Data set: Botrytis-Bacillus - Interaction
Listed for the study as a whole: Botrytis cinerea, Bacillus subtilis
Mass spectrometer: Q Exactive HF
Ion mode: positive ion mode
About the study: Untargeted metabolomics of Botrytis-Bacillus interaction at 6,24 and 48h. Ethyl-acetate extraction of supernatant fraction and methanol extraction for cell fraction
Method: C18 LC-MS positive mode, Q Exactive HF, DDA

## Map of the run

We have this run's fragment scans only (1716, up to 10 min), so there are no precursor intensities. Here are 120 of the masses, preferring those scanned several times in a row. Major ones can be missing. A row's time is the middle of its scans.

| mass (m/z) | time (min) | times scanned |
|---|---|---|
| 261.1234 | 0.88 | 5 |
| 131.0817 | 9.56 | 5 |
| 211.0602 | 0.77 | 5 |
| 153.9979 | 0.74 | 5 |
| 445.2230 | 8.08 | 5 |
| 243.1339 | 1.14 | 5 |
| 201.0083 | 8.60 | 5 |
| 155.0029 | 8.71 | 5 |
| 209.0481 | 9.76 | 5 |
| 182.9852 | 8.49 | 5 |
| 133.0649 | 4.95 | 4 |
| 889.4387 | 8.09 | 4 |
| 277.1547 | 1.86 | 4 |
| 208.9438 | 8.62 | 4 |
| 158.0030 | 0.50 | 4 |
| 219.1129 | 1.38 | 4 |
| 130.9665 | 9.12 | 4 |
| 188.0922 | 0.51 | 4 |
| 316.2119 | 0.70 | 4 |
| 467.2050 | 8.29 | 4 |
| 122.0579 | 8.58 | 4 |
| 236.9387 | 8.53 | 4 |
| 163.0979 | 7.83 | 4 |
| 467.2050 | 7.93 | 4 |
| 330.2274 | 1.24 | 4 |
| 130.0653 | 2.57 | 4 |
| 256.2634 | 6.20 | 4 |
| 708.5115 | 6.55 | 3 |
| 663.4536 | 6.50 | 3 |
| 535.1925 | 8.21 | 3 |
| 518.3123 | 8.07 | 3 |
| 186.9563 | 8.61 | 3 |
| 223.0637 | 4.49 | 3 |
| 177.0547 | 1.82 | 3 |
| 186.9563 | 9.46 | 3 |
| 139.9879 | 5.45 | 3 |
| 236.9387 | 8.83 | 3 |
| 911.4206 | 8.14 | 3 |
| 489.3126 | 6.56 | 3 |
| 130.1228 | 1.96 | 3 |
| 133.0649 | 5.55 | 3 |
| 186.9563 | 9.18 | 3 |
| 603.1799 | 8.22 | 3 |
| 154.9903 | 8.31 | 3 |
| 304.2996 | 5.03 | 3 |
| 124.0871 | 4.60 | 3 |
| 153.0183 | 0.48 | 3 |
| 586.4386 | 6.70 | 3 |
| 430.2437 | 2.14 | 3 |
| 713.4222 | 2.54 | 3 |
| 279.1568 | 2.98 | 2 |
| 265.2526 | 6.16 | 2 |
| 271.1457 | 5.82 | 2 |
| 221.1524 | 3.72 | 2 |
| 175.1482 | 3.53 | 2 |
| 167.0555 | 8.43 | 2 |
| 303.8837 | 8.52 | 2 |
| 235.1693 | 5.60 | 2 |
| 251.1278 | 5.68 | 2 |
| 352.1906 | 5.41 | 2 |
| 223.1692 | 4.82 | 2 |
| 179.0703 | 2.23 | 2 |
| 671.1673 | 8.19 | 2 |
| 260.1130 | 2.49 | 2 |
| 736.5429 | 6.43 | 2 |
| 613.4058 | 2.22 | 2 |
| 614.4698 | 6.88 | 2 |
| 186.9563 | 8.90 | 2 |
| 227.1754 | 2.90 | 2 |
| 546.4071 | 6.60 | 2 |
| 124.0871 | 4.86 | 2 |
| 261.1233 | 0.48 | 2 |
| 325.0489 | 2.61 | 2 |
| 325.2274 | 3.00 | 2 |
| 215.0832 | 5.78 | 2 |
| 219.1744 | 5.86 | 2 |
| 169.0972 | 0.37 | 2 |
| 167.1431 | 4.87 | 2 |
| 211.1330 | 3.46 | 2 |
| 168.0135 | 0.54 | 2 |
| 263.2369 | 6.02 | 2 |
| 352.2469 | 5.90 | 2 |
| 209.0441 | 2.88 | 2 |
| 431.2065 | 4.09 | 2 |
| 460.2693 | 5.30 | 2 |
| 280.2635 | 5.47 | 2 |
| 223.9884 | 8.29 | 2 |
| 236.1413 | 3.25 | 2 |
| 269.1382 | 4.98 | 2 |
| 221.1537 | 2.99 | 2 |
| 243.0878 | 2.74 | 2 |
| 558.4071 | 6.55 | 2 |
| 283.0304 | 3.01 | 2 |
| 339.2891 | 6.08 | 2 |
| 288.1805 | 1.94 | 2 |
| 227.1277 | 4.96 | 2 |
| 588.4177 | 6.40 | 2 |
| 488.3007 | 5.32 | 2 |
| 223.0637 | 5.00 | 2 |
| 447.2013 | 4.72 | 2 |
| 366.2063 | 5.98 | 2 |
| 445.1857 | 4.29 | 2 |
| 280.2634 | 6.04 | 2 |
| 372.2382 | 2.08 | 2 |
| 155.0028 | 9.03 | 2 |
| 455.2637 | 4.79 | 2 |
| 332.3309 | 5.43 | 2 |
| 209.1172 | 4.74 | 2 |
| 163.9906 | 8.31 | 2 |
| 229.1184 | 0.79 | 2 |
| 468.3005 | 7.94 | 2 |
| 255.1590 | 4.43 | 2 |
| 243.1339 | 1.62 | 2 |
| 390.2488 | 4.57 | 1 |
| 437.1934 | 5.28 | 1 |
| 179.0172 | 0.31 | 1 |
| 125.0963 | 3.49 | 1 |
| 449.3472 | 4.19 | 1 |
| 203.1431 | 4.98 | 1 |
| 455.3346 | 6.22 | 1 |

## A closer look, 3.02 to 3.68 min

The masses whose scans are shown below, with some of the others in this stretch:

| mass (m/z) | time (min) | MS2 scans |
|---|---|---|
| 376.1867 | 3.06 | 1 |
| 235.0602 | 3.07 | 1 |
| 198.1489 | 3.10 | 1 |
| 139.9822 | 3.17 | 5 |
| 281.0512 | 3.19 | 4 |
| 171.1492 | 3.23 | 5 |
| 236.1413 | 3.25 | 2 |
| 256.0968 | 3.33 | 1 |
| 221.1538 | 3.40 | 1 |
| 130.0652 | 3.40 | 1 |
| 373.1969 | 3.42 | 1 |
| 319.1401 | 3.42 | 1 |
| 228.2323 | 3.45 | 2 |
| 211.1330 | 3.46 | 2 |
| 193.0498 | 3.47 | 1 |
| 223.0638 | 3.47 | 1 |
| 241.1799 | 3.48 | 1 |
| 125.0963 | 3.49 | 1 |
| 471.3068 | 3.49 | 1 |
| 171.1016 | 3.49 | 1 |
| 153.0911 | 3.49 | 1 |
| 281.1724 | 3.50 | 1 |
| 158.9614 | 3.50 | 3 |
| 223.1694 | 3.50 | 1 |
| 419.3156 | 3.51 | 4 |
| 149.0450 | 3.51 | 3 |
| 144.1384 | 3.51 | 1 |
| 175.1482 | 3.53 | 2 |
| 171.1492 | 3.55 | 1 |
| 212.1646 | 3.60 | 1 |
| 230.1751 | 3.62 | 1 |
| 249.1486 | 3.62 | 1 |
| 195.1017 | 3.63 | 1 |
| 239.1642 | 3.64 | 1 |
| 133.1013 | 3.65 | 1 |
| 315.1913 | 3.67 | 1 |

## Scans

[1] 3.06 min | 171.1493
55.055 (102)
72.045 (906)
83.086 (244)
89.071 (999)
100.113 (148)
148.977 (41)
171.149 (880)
C9H19N2O+; most likely C9H18N2O as [M+H]+. No structure assigned. Confidence 0.90.
Annotated peaks:
55.055 C4H7+
72.045 C3H6NO+ loss of C6H13N
83.086 C6H11+ loss of C3H8N2O
89.071 C3H9N2O+ loss of C6H10
100.113 C6H14N+ loss of C3H5NO
171.149 C9H19N2O+ (precursor)
Structure candidates for C9H18N2O [M+H]+, most likely first:
0.28 3-Cyclohexyl-1,1-dimethylurea, CN(C)C(=O)NC1CCCCC1
0.72 something else

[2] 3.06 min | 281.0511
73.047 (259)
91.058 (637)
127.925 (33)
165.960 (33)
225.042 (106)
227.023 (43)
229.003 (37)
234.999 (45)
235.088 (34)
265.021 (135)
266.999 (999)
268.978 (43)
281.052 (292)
Likely siloxane background ion. Confidence 0.95.

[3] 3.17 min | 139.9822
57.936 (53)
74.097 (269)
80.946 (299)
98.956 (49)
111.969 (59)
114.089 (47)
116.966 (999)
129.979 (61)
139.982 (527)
Likely inorganic or metal-containing ion. Confidence 0.80.

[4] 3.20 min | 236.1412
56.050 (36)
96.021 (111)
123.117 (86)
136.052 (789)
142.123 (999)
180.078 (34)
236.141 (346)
Fragments with one fitting formula: 142.123 C8H16NO+, 123.117 C9H15+.

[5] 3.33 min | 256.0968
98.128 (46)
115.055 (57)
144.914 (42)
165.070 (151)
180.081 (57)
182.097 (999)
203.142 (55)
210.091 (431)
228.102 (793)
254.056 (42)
C15H14NO3+; most likely C15H13NO3 as [M+H]+. No structure assigned. Confidence 0.80.
Annotated peaks:
115.055 C9H7+
165.070 C13H9+ loss of C2H5NO3
180.081 C13H10N+ loss of C2H4O3
182.097 C13H12N+ loss of C2H2O3
210.091 C14H12NO+ loss of CH2O2
228.102 C14H14NO2+ loss of CO
Structure candidates for C15H13NO3 [M+H]+, most likely first:
0.31 O=Cc1ccc2n1C(Cc1ccccc1)C(=O)OC2
0.69 something else

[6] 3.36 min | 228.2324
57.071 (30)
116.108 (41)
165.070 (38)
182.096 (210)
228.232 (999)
Ion formula probably C14H30NO+.

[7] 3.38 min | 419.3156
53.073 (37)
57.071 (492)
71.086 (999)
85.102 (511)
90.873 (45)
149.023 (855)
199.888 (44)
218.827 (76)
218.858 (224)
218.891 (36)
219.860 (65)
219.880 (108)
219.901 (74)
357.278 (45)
C26H43O4+; most likely C26H42O4 as [M+H]+. No structure assigned. Confidence 0.95. Class: Benzene and substituted derivatives.
Annotated peaks:
57.071 C4H9+
71.086 C5H11+
85.102 C6H13+
149.023 C8H5O3+

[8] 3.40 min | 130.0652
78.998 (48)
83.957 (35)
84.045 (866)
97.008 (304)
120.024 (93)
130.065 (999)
Ion formula probably C9H8N+. Some main peaks are unassigned, so the spectrum may be mixed.

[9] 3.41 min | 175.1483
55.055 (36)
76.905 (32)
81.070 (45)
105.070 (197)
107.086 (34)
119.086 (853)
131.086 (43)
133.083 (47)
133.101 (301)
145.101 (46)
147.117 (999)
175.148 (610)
The ion is C13H19+. Confidence 1.00.
Annotated peaks:
81.070 C6H9+ loss of C7H10
105.070 C8H9+ loss of C5H10
119.086 C9H11+ loss of C4H8
131.086 C10H11+ loss of C3H8
133.101 C10H13+ loss of C3H6
145.101 C11H13+ loss of C2H6
147.117 C11H15+ loss of C2H4
175.148 C13H19+ (precursor)

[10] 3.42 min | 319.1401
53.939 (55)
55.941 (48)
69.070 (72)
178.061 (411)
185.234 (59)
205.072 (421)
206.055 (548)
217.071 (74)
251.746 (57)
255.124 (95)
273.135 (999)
C15H19N4O4+; most likely C15H18N4O4 as [M+H]+. No structure assigned. Confidence 0.98. Class: Carboxylic acids and derivatives.
Annotated peaks:
69.070 C5H9+
178.061 C8H8N3O2+
205.072 C9H9N4O2+
255.124 C14H15N4O+ loss of CH2O2 + H2O
273.135 C14H17N4O2+ loss of CH2O2
Structure candidates for C15H18N4O4 [M+H]+, most likely first:
0.15 CCC(C)C(NC(=O)c1ccc2nc(C)[nH]c(=O)c2n1)C(=O)O (in silico)
0.85 something else

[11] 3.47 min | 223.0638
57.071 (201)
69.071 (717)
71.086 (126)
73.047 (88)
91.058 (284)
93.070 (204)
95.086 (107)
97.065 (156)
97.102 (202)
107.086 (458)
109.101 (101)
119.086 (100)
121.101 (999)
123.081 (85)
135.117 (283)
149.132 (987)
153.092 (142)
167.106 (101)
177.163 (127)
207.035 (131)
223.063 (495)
Fragments with one fitting formula: 119.086 C9H11+, 107.086 C8H11+, 97.102 C7H13+, 97.065 C6H9O+, 95.086 C7H11+, 93.070 C7H9+, 71.086 C5H11+, 69.071 C5H9+.

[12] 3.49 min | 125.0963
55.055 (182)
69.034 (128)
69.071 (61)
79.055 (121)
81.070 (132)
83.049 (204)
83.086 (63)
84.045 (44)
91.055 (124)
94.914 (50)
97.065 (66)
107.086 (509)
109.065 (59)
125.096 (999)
The ion is C8H13O+. Confidence 1.00.
Annotated peaks:
55.055 C4H7+ loss of C4H6O
69.034 C4H5O+ loss of C4H8
69.071 C5H9+ loss of C3H4O
79.055 C6H7+ loss of C2H6O
81.070 C6H9+ loss of C2H4O
83.049 C5H7O+ loss of C3H6
83.086 C6H11+ loss of C2H2O
91.055 C7H7+
97.065 C6H9O+ loss of C2H4
107.086 C8H11+ loss of H2O
109.065 C7H9O+ loss of CH4
125.096 C8H13O+ (precursor)

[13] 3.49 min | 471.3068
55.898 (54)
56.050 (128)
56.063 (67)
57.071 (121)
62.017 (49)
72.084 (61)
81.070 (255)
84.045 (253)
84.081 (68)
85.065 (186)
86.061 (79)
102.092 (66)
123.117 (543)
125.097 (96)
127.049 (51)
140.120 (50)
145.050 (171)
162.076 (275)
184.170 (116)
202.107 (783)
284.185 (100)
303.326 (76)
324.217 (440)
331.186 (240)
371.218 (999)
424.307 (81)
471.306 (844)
Ion formula probably C24H43N2O7+. Confidence 0.78.
Annotated peaks:
56.050 C3H6N+
57.071 C4H9+
81.070 C6H9+
84.045 C4H6NO+
84.081 C5H10N+
85.065 C5H9O+
86.061 C4H8NO+
102.092 C5H12NO+
123.117 C9H15+
125.097 C8H13O+
145.050 C6H9O4+
162.076 C6H12NO4+
184.170 C11H22NO+
202.107 C9H16NO4+
324.217 C18H30NO4+
471.306 C24H43N2O7+ (precursor)

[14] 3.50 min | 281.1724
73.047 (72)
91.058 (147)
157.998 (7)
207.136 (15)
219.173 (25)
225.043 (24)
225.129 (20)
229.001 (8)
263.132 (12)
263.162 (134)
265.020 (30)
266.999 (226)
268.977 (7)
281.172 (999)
Likely siloxane background ion. Confidence 0.95.

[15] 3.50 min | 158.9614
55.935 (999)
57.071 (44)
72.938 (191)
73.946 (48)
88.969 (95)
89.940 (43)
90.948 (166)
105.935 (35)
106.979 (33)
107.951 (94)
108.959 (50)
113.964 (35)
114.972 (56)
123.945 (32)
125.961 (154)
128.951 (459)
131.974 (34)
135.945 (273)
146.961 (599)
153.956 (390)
Likely salt cluster ion. Confidence 0.80.

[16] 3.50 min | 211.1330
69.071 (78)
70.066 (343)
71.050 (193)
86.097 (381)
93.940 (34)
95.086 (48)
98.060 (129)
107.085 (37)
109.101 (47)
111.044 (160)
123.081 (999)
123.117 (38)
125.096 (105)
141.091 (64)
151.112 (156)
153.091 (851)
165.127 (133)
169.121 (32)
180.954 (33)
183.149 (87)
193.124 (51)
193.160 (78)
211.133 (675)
Precursor loses CH2O2 to 165.127, C2H4O2 to 151.112. Fragments with one fitting formula: 151.112 C10H15O+, 125.096 C8H13O+, 123.081 C8H11O+, 111.044 C6H7O2+, 86.097 C5H12N+, 71.050 C4H7O+, 69.071 C5H9+. Commonly read as 86.097 (leucine or isoleucine immonium), though other structures fit.

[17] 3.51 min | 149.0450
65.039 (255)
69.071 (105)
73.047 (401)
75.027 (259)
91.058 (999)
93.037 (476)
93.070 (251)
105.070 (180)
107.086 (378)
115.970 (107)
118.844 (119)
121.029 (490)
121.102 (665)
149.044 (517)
Ion formula probably C5H9O5+. A better scan would help confirm this. Some main peaks are unassigned, so the spectrum may be mixed.

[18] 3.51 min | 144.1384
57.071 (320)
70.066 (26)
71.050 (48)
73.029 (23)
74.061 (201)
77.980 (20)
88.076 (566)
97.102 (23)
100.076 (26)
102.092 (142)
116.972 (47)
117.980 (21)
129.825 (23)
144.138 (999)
C8H18NO+; most likely C8H17NO as [M+H]+. No structure assigned. Confidence 0.86.
Annotated peaks:
57.071 C4H9+ loss of C4H9NO
70.066 C4H8N+ loss of C4H10O
71.050 C4H7O+ loss of C4H11N
74.061 C3H8NO+ loss of C5H10
88.076 C4H10NO+ loss of C4H8
97.102 C7H13+ loss of CH5NO
100.076 C5H10NO+ loss of C3H8
102.092 C5H12NO+ loss of C3H6
144.138 C8H18NO+ (precursor)

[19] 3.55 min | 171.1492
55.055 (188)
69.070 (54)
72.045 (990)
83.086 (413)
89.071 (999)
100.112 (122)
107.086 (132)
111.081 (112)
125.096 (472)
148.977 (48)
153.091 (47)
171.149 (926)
Tentatively 3-Cyclohexyl-1,1-dimethylurea, CN(C)C(=O)NC1CCCCC1 or a related isomer (C9H18N2O, [M+H]+). Confidence 0.55.
Annotated peaks:
55.055 C4H7+
69.070 C5H9+
72.045 C3H6NO+ loss of C6H13N
83.086 C6H11+ loss of C3H8N2O
89.071 C3H9N2O+ loss of C6H10
100.112 C6H14N+ loss of C3H5NO
107.086 C8H11+
111.081 C7H11O+ loss of C2H8N2
125.096 C8H13O+ loss of CH6N2
171.149 C9H19N2O+ (precursor)
Structure candidates for C9H18N2O [M+H]+, most likely first:
0.32 3-Cyclohexyl-1,1-dimethylurea, CN(C)C(=O)NC1CCCCC1
0.68 something else

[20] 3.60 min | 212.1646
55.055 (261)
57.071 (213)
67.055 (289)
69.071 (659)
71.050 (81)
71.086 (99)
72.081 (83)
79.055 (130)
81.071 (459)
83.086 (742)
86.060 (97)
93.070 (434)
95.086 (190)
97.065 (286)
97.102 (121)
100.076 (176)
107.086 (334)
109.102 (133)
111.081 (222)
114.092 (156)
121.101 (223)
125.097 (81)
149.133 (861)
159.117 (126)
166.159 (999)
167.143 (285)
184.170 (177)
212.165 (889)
The ion is C12H22NO2+. Confidence 1.00.
Annotated peaks:
55.055 C4H7+
57.071 C4H9+
67.055 C5H7+
69.071 C5H9+
71.050 C4H7O+
71.086 C5H11+
72.081 C4H10N+
79.055 C6H7+
81.071 C6H9+
83.086 C6H11+
86.060 C4H8NO+
93.070 C7H9+
95.086 C7H11+
97.065 C6H9O+
97.102 C7H13+
100.076 C5H10NO+
107.086 C8H11+
109.102 C8H13+
111.081 C7H11O+
114.092 C6H12NO+ loss of C6H10O
121.101 C9H13+ loss of C3H9NO2
125.097 C8H13O+ loss of C4H9NO
149.133 C11H17+ loss of CH5NO2
159.117 C12H15+ loss of 2 H2O + NH3
166.159 C11H20N+ loss of CH2O2
167.143 C11H19O+ loss of CH3NO
184.170 C11H22NO+ loss of CO
212.165 C12H22NO2+ (precursor)
Structure candidates, most likely first:
0.16 azacyclotridecane-2,13-dione, O=C1CCCCCCCCCCC(=O)N1 as [M+H]+
0.09 12-amino-12-oxododecanoic acid, NC(=O)CCCCCCCCCCC(=O)O as [M+H-H2O]+ (in silico)
0.75 something else

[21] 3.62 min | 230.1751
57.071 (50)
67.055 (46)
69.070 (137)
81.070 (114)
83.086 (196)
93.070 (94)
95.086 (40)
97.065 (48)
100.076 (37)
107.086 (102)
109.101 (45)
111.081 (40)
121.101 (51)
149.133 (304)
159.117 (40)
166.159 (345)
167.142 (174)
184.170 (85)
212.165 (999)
C12H24NO3+; most likely C12H23NO3 as [M+H]+. No structure assigned. Confidence 0.97. Class: Fatty Acyls.
Annotated peaks:
57.071 C4H9+
67.055 C5H7+
69.070 C5H9+
81.070 C6H9+
83.086 C6H11+
93.070 C7H9+
97.065 C6H9O+
107.086 C8H11+
109.101 C8H13+
111.081 C7H11O+
121.101 C9H13+
149.133 C11H17+
159.117 C12H15+
166.159 C11H20N+ loss of CH2O2 + H2O
184.170 C11H22NO+ loss of CH2O2
212.165 C12H22NO2+ loss of H2O
Structure candidates for C12H23NO3 [M+H]+, most likely first:
0.21 12-amino-12-oxododecanoic acid, NC(=O)CCCCCCCCCCC(=O)O (in silico)
0.79 something else

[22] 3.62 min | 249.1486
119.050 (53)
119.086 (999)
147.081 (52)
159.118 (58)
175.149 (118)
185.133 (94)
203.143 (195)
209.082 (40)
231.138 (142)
C15H21O3+; most likely C15H20O3 as [M+H]+. No structure assigned. Confidence 0.98.
Annotated peaks:
119.050 C8H7O+
119.086 C9H11+
147.081 C10H11O+
159.118 C12H15+ loss of C3H6O3
175.149 C13H19+ loss of C2H2O3
185.133 C14H17+ loss of CH2O2 + H2O
231.138 C15H19O2+ loss of H2O

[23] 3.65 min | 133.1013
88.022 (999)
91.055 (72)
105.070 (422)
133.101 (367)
The ion is C10H13+. Some main peaks are unassigned, so the spectrum may be mixed.

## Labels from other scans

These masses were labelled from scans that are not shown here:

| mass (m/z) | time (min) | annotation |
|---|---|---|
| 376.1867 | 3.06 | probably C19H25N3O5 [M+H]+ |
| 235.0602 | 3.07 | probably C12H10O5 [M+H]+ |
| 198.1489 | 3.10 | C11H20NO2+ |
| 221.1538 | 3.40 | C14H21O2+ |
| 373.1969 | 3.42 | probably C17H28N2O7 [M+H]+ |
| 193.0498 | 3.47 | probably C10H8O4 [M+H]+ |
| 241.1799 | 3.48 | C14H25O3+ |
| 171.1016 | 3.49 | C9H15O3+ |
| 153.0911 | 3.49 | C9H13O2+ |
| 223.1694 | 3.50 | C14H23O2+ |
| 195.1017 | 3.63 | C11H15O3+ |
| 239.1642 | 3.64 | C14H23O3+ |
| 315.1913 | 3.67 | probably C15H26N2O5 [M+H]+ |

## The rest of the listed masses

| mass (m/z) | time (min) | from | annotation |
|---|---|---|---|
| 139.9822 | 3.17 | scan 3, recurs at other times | probably an inorganic or metal-containing ion (perhaps background, or a peak's tail) |
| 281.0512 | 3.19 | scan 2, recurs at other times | probably a siloxane background ion (perhaps background, or a peak's tail) |
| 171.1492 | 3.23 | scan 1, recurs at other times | probably C9H18N2O [M+H]+ (perhaps background, or a peak's tail) |
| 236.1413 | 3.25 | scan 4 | unknown |
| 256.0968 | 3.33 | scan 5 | probably C15H13NO3 [M+H]+ |
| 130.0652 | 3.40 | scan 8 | tentatively C9H8N+ (the spectrum may be mixed) |
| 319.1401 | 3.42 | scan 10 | probably C15H18N4O4 [M+H]+ |
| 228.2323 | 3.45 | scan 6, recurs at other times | tentatively C14H30NO+ (perhaps background, or a peak's tail) |
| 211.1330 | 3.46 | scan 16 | unknown |
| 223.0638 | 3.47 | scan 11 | unknown |
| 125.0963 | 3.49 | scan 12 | C8H13O+ |
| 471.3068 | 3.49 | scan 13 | tentatively C24H43N2O7+ |
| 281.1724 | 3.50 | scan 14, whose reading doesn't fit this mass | unknown |
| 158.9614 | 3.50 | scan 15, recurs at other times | probably a salt cluster ion (perhaps background, or a peak's tail) |
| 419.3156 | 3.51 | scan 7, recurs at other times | probably C26H42O4 [M+H]+ (perhaps background, or a peak's tail) |
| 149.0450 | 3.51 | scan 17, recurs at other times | tentatively C5H9O5+ (the spectrum may be mixed) (perhaps background, or a peak's tail) |
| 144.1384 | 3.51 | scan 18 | probably C8H17NO [M+H]+ |
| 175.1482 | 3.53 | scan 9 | C13H19+ |
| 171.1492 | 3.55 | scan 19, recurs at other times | tentatively 3-Cyclohexyl-1,1-dimethylurea or an isomer, C9H18N2O [M+H]+ (perhaps background, or a peak's tail) |
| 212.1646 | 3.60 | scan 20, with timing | probably [M+H-H2O]+ of the molecule that gives 230.1751 (C12H23NO3) |
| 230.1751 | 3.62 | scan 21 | probably C12H23NO3 [M+H]+ |
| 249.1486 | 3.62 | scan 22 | probably C15H20O3 [M+H]+ |
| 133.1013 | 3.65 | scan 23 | probably C10H13+ (the spectrum may be mixed) |

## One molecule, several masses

- At 3.62 min, 2 masses probably come from one molecule, C12H23NO3: 230.1751 [M+H]+ and 212.1646 [M+H-H2O]+.